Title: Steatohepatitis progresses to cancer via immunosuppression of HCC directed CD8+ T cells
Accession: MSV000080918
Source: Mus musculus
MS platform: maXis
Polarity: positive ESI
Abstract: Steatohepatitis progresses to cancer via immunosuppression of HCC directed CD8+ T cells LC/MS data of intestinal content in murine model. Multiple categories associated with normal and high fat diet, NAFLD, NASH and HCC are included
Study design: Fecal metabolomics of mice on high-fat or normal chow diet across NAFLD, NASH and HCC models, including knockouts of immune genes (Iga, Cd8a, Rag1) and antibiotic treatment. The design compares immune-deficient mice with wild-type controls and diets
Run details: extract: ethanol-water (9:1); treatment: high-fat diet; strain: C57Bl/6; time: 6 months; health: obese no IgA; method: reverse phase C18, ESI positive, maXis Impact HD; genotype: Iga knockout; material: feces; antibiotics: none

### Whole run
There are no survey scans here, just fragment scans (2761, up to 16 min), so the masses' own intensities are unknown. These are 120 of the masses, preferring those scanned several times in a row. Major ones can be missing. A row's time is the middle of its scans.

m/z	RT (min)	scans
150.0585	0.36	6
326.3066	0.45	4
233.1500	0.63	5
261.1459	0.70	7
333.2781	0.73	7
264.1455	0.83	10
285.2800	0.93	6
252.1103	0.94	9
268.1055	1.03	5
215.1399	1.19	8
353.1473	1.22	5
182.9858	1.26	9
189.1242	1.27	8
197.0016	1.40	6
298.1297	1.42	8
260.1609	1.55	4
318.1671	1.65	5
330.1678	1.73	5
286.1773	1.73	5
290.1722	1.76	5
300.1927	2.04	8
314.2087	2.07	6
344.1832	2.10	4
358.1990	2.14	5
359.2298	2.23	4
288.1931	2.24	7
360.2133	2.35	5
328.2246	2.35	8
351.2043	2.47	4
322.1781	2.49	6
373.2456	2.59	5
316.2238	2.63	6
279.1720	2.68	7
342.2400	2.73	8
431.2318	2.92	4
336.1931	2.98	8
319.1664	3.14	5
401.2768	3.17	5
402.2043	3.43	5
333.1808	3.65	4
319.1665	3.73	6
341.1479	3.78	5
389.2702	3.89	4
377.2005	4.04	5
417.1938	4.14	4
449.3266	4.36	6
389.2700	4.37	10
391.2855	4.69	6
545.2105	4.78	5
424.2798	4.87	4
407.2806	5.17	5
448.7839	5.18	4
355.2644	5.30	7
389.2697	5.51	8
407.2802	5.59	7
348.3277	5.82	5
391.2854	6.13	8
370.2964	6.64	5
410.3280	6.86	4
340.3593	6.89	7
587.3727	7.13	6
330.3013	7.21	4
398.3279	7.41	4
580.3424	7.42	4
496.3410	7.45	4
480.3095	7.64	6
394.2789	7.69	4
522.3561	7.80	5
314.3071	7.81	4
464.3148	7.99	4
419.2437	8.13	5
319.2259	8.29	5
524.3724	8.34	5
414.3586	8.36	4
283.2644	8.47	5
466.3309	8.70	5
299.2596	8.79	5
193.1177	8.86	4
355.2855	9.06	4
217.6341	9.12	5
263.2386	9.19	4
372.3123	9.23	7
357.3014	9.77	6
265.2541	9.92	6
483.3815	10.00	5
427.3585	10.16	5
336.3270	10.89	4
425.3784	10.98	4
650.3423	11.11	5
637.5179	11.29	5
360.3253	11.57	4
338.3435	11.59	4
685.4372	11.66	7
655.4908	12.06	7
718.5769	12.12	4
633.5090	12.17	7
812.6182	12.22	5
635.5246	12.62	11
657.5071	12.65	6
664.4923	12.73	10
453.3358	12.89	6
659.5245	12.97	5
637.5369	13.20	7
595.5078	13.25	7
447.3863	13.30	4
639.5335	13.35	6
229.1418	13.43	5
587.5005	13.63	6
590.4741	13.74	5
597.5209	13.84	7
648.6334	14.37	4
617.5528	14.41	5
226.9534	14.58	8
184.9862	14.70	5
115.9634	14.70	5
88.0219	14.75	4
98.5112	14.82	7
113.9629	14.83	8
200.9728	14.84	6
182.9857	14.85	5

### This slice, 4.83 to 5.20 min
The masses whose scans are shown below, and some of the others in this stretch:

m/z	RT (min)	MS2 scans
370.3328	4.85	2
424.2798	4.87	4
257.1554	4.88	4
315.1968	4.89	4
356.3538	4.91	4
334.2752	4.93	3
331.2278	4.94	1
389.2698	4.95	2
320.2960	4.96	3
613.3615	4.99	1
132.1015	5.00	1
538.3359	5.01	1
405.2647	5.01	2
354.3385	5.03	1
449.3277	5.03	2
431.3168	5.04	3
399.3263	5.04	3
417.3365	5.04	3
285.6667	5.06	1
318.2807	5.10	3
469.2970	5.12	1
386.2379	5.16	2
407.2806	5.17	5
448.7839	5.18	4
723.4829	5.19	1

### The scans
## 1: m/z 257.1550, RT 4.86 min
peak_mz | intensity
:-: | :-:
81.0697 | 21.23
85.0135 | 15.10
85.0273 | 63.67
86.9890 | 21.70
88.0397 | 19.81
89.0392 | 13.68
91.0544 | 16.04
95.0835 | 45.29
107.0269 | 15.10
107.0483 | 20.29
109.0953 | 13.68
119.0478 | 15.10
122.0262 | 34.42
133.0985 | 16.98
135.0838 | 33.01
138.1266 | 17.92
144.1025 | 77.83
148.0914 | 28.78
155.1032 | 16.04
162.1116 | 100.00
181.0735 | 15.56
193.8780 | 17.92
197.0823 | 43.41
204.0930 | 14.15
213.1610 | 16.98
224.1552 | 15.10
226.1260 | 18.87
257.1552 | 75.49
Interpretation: Low-mass fragments fit 91.0544 C7H7+, 89.0392 C7H5+, 81.0697 C6H9+. Often a marker: 91.0544 (benzyl or tropylium); isomers are possible. No formula scored well. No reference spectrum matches.

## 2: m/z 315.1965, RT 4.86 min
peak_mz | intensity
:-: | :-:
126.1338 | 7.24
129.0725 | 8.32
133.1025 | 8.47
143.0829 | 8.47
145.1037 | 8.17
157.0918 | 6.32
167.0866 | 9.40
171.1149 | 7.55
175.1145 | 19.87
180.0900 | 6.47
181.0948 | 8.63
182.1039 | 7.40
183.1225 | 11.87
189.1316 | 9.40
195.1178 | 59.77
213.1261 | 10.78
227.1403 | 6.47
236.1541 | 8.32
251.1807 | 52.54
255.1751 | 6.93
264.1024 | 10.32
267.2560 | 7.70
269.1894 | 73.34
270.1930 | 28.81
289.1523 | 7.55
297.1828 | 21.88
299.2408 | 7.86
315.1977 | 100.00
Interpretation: Composition C20H27O3+; not identified further. A better scan would help confirm this.
Assigned peaks: 167.0866 C13H11+; 195.1178 C15H15+; 213.1261 C15H17O+; 251.1807 C19H23+ loss of CH2O2 + H2O; 255.1751 C18H23O+ loss of C2H4O2; 269.1894 C19H25O+ loss of CH2O2; 315.1977 C20H27O3+ precursor

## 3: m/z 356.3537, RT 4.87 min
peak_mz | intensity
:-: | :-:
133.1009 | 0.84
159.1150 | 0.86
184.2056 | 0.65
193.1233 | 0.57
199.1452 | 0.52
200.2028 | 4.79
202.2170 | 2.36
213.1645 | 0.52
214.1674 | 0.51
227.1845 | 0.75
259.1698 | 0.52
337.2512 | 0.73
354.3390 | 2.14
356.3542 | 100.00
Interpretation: Composition C22H46NO2+; not identified further.

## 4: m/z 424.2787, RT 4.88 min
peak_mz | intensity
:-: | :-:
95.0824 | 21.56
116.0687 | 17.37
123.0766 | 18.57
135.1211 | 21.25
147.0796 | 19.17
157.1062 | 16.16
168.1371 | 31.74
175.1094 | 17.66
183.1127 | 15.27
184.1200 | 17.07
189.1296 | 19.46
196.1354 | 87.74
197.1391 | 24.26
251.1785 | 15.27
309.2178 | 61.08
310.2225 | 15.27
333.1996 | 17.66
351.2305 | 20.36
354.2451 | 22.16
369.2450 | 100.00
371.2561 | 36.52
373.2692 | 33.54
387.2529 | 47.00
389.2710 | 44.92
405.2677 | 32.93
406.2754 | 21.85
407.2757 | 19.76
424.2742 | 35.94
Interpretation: Best ion formula, uncertain: C22H38N3O5+. A better scan would help confirm this.

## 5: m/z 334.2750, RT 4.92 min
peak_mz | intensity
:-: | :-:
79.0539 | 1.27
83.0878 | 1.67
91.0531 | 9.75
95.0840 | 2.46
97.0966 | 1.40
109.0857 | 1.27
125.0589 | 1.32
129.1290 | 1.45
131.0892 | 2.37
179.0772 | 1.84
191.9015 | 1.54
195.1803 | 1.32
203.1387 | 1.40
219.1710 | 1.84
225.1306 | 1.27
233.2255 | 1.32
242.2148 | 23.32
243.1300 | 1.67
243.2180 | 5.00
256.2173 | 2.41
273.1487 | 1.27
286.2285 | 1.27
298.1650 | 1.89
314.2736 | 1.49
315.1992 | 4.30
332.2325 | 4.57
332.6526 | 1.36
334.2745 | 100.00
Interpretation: Best ion formula, uncertain: C21H36NO2+.

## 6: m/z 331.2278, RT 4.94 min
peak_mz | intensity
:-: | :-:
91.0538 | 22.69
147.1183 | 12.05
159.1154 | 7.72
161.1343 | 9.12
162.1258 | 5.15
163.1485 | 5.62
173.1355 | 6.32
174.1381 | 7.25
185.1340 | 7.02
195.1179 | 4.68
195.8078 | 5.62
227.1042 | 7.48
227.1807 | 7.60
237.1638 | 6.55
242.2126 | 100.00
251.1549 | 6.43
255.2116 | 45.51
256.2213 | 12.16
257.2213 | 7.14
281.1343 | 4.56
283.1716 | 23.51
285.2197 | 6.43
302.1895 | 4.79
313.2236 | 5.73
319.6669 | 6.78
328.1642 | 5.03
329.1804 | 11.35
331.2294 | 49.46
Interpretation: Ion C21H31O3+, likely [M+H]+ of C21H30O3; structure open.

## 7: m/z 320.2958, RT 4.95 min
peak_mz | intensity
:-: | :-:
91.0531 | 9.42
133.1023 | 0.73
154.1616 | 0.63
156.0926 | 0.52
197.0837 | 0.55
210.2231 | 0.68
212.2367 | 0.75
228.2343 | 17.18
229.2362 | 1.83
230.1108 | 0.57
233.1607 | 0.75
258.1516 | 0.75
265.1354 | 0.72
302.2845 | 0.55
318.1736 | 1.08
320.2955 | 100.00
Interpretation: Best ion formula, uncertain: C21H38NO+. A better scan would help confirm this.

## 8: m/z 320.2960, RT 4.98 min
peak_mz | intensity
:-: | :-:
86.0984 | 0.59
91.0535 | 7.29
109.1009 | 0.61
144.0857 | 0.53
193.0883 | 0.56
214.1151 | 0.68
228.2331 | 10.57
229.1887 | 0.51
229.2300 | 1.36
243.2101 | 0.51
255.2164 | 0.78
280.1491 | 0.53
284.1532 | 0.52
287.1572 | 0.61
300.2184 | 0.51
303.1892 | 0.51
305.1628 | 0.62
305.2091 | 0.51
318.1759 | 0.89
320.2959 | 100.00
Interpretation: Best ion formula, uncertain: C21H38NO+. A better scan would help confirm this.
Possible structures for C21H38NO [M]+ (probability): benzyl-(2-hydroxydodecyl)-dimethylazanium, CCCCCCCCCCC(O)C[N+](C)(C)Cc1ccccc1 (0.28); none of these (0.72)
Assigned peaks: 91.0535 C7H7+; 109.1009 C8H13+; 228.2331 C14H30NO+ loss of C7H8; 243.2101 C18H27+; 320.2959 C21H38NO+ precursor

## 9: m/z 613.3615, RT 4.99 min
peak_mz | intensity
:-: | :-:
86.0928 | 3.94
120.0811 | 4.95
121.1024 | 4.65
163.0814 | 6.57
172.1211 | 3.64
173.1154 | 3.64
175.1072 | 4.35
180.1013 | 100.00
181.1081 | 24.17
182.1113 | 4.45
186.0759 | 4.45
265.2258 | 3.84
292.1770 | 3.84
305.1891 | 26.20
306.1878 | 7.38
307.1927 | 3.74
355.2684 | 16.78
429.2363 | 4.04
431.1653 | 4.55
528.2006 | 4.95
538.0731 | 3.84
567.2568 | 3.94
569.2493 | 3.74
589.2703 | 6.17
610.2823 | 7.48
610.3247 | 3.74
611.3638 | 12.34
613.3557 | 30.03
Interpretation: Best ion formula, uncertain: C33H49N4O7+.
Assigned peaks: 120.0811 C8H10N+; 175.1072 C7H15N2O3+; 180.1013 C10H14NO2+; 186.0759 C8H12NO4+; 305.1891 C22H25O+; 355.2684 C18H35N4O3+; 613.3557 C33H49N4O7+ precursor

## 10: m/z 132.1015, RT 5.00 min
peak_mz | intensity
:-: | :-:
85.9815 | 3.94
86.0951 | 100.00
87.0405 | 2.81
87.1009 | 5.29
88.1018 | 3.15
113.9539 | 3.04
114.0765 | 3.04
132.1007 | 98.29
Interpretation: Best ion formula, uncertain: C6H14NO2+. A better scan would help confirm this.

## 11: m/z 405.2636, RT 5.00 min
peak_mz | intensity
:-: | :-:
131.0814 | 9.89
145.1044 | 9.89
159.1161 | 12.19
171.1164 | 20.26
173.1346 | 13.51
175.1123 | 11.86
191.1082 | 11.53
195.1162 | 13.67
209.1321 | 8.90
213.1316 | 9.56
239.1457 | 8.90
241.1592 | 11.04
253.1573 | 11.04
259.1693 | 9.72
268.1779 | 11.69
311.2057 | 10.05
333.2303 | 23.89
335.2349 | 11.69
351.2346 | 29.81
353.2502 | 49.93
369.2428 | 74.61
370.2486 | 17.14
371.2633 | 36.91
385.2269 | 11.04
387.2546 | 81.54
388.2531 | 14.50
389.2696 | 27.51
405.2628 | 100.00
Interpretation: Ion C24H37O5+, likely [M+H]+ of C24H36O5; structure open.

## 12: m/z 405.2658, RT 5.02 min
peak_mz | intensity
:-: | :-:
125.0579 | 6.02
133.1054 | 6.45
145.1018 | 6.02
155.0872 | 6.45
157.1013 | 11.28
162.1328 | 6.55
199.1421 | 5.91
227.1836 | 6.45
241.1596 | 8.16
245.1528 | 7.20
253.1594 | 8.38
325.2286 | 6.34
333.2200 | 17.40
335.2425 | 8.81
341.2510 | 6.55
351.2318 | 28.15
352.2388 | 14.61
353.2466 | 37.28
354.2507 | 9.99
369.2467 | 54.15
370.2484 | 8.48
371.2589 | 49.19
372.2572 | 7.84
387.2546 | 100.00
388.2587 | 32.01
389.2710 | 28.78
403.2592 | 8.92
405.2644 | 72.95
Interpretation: Ion C24H37O5+, likely [M+H]+ of C24H36O5; structure open.

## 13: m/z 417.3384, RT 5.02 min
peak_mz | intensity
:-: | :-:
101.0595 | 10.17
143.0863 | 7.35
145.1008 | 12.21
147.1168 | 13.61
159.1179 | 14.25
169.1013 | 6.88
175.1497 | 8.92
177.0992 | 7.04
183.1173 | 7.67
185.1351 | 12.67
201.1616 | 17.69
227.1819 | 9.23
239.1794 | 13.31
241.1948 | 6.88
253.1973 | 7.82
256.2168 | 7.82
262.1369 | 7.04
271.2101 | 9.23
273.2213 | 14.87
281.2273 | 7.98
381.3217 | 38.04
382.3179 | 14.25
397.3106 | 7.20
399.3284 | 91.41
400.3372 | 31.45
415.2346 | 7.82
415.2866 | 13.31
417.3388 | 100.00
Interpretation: Composition C27H45O3+; not identified further.

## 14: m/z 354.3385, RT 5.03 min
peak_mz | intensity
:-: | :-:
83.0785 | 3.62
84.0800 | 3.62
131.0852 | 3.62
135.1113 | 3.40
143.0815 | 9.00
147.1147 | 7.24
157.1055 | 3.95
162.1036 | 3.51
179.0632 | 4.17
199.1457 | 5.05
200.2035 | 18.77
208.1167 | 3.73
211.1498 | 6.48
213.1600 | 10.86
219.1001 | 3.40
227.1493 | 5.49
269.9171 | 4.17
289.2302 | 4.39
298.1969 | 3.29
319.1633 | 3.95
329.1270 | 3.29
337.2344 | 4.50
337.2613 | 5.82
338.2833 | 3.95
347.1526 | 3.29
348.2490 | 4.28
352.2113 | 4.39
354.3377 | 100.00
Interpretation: Best ion formula, uncertain: C22H44NO2+. A better scan would help confirm this.

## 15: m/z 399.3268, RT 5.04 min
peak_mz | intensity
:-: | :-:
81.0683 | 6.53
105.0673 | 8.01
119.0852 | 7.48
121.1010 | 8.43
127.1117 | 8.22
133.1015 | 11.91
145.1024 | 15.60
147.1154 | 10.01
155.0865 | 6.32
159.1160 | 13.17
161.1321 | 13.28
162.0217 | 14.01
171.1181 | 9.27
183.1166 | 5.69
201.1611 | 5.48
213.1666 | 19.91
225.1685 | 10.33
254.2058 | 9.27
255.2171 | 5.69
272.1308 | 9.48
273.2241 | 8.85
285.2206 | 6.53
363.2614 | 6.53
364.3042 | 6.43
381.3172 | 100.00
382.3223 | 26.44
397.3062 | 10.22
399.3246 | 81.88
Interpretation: Composition C27H43O2+; not identified further.
Possible structures (probability): Secalciferol, C=C1CCC(O)CC1=CC=C1CCCC2(C)C1CCC2C(C)CCC(O)C(C)(C)O as [M+H-H2O]+ (0.10); C=C1C(=CC=C2C=CCC3(C)C2CCC3C(C)CCCC(C)(C)O)CCCC1O as [M+H]+ (0.06); CC(C)C(=O)CCC(C)C1CCC2C3C(O)C=C4CC(O)CCC4(C)C3CCC12C as [M+H-H2O]+ (0.05); CC(C)C(=O)C=CC(C)C1CCC2C3CC=C4CC(O)CCC4(C)C3CCC12C as [M+H]+ (0.04); none of these (0.75)
Assigned peaks: 119.0852 C9H11+; 121.1010 C9H13+; 127.1117 C8H15O+; 133.1015 C10H13+; 155.0865 C12H11+; 159.1160 C12H15+; 161.1321 C12H17+; 183.1166 C14H15+; 285.2206 C20H29O+; 381.3172 C27H41O+ loss of H2O; 399.3246 C27H43O2+ precursor

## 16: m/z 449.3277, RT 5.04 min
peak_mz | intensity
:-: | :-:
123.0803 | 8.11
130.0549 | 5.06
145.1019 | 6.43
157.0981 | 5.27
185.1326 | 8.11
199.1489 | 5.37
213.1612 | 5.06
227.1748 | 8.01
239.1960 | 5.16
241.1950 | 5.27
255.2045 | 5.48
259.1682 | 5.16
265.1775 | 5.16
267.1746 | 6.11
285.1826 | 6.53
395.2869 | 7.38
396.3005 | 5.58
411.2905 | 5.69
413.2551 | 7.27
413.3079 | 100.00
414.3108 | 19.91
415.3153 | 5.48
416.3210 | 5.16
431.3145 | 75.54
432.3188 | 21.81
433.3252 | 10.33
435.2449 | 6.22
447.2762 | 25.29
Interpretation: Composition C27H45O5+; not identified further. Class: Steroids and steroid derivatives.
Possible structures (probability): CC(CCCC(CO)C(=O)O)C1CCC2C3C(O)CC4CC(O)CCC4(C)C3CC(O)C12C as [M+H-H2O]+ (0.14); 22-Deoxyecdysone, CC(CCCC(C)(C)O)C1CCC2(O)C3=CC(=O)C4CC(O)C(O)CC4(C)C3CCC12C as [M+H]+ (0.05); none of these (0.81)
Assigned peaks: 123.0803 C8H11O+; 145.1019 C11H13+; 185.1326 C14H17+; 199.1489 C15H19+; 241.1950 C18H25+; 259.1682 C17H23O2+; 413.3079 C27H41O3+ loss of 2 H2O; 431.3145 C27H43O4+ loss of H2O

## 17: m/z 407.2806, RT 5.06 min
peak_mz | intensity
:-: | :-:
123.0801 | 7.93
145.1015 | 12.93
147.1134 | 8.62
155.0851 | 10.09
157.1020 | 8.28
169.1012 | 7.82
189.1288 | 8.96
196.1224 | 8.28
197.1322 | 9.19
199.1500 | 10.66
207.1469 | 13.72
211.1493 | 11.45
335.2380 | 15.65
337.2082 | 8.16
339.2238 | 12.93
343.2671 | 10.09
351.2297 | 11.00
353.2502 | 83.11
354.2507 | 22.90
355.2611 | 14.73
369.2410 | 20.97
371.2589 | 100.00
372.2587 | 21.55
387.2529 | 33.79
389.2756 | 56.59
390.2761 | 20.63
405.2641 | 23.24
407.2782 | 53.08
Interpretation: Tentatively 3-Dehydrocholic acid, CC(CCC(=O)O)C1CCC2C3C(O)CC4CC(=O)CCC4(C)C3CC(O)C12C or a related isomer (C24H38O5, [M+H]+).

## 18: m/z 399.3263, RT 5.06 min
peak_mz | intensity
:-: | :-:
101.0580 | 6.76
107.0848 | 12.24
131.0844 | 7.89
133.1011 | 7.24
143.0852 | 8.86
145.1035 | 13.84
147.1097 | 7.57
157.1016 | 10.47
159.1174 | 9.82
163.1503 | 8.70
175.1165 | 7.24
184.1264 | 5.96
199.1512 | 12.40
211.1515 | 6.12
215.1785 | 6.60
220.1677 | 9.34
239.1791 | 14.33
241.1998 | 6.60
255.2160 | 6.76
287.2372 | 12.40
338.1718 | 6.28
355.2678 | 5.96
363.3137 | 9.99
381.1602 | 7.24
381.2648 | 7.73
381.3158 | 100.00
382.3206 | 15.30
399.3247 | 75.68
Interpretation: Composition C27H43O2+; not identified further. Class: Steroids and steroid derivatives.
Possible structures for C27H42O2 [M+H]+ (probability): CC(C)=CCCC(C)C1CCC2C3=CC=C4CC(O)CC(O)C4(C)C3CCC21C (0.14); CC(C)CC=CC(C)C1CCC2C3=CC4OC45CC(O)CCC5(C)C3CCC21C (0.08); CC(C)CCCC(C)C1CCC2C3=CC=C4CC(O)C5OC5C4(C)C3CCC21C (0.07); none of these (0.71)
Assigned peaks: 107.0848 C8H11+; 133.1011 C10H13+; 143.0852 C11H11+; 157.1016 C12H13+; 159.1174 C12H15+; 215.1785 C16H23+; 239.1791 C18H23+; 287.2372 C20H31O+; 381.3158 C27H41O+ loss of H2O; 399.3247 C27H43O2+ precursor

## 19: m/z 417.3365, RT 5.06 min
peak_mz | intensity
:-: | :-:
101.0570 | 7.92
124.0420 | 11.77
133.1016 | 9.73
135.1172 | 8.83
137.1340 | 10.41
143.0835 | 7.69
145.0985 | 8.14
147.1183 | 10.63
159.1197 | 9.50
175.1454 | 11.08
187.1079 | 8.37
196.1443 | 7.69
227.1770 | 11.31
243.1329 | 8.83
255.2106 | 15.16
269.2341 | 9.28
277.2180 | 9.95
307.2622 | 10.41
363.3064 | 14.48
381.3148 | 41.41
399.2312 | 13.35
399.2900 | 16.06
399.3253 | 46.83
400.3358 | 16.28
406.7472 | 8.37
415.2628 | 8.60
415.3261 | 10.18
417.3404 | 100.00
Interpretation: Mass differences fit H2O to 399.3253, 2 H2O to 381.3148. Ranked ion formulas (unconfirmed): C27H45O3+, score 0.91. Under C27H45O3+: assigned ions: 399.3253 C27H43O2+, 381.3148 C27H41O+, 363.3064 C27H39+, 307.2622 C20H35O2+, 277.2180 C18H29O2+, 255.2106 C19H27+, 135.1172 C10H15+, 133.1016 C10H13+. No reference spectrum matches.

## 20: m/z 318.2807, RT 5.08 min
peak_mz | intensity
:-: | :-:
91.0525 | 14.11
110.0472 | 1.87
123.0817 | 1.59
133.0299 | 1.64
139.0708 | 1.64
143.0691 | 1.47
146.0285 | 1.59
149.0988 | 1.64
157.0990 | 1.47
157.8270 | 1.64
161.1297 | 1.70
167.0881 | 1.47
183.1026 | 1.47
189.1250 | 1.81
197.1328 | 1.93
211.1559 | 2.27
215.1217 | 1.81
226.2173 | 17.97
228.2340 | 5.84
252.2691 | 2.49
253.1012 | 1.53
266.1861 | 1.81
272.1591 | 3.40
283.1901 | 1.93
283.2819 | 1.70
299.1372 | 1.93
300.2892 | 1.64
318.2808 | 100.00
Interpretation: Composition C21H36NO+; not identified further.

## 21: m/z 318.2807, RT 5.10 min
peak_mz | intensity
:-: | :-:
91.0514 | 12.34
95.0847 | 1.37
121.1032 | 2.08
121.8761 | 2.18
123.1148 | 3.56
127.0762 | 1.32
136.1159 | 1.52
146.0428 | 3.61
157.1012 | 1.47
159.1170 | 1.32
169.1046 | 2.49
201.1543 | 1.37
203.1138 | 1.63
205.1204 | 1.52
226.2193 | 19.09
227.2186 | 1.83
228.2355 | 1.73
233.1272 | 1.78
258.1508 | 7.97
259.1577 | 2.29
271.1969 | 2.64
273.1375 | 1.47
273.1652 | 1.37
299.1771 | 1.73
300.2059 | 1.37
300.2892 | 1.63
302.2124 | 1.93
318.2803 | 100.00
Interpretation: Best ion formula, uncertain: C21H36NO+.

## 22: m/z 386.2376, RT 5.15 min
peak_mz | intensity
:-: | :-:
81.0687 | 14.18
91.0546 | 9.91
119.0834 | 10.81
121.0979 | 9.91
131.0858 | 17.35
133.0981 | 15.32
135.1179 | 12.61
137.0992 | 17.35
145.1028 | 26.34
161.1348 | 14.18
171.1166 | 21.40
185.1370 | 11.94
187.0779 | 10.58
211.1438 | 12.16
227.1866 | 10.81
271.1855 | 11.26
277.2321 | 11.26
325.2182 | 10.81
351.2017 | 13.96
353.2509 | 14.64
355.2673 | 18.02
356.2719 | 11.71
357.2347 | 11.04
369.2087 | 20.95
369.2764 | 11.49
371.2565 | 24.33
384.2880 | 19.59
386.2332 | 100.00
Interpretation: Best ion formula, uncertain: C20H36NO4S+.

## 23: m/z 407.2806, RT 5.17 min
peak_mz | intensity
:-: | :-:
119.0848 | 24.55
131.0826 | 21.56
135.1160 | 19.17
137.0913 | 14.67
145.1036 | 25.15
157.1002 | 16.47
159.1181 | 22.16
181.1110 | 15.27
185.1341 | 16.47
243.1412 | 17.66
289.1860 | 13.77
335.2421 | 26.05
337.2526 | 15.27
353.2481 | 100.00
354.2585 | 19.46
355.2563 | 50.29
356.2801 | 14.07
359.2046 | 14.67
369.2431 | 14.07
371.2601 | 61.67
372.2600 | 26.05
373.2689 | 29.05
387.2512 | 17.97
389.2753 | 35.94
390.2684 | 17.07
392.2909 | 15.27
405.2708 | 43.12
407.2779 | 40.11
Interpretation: Composition C24H39O5+; not identified further.

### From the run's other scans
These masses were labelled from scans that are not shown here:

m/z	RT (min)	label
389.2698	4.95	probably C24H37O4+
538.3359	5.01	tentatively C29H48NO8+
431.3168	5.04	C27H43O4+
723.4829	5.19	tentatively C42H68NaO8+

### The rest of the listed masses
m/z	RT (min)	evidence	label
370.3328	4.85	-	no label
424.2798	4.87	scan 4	tentatively C22H38N3O5+
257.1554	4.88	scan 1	no label
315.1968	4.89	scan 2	probably C20H27O3+
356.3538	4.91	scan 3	probably C22H46NO2+
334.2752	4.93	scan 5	tentatively C21H36NO2+
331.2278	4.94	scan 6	probably C21H30O3 [M+H]+
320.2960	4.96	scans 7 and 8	tentatively C21H38NO+
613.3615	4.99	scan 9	tentatively C33H49N4O7+
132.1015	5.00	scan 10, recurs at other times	tentatively C6H14NO2+ (perhaps background, or a peak's tail)
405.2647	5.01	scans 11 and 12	probably C24H36O5 [M+H]+
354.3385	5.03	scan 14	tentatively C22H44NO2+
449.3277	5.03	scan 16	C27H45O5+
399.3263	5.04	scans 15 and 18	C27H43O2+
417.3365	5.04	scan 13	probably C27H45O3+
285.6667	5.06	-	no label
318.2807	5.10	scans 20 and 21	probably C21H36NO+
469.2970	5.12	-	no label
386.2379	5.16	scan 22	tentatively C20H36NO4S+
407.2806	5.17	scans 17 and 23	tentatively 3-Dehydrocholic acid or an isomer, C24H38O5 [M+H]+
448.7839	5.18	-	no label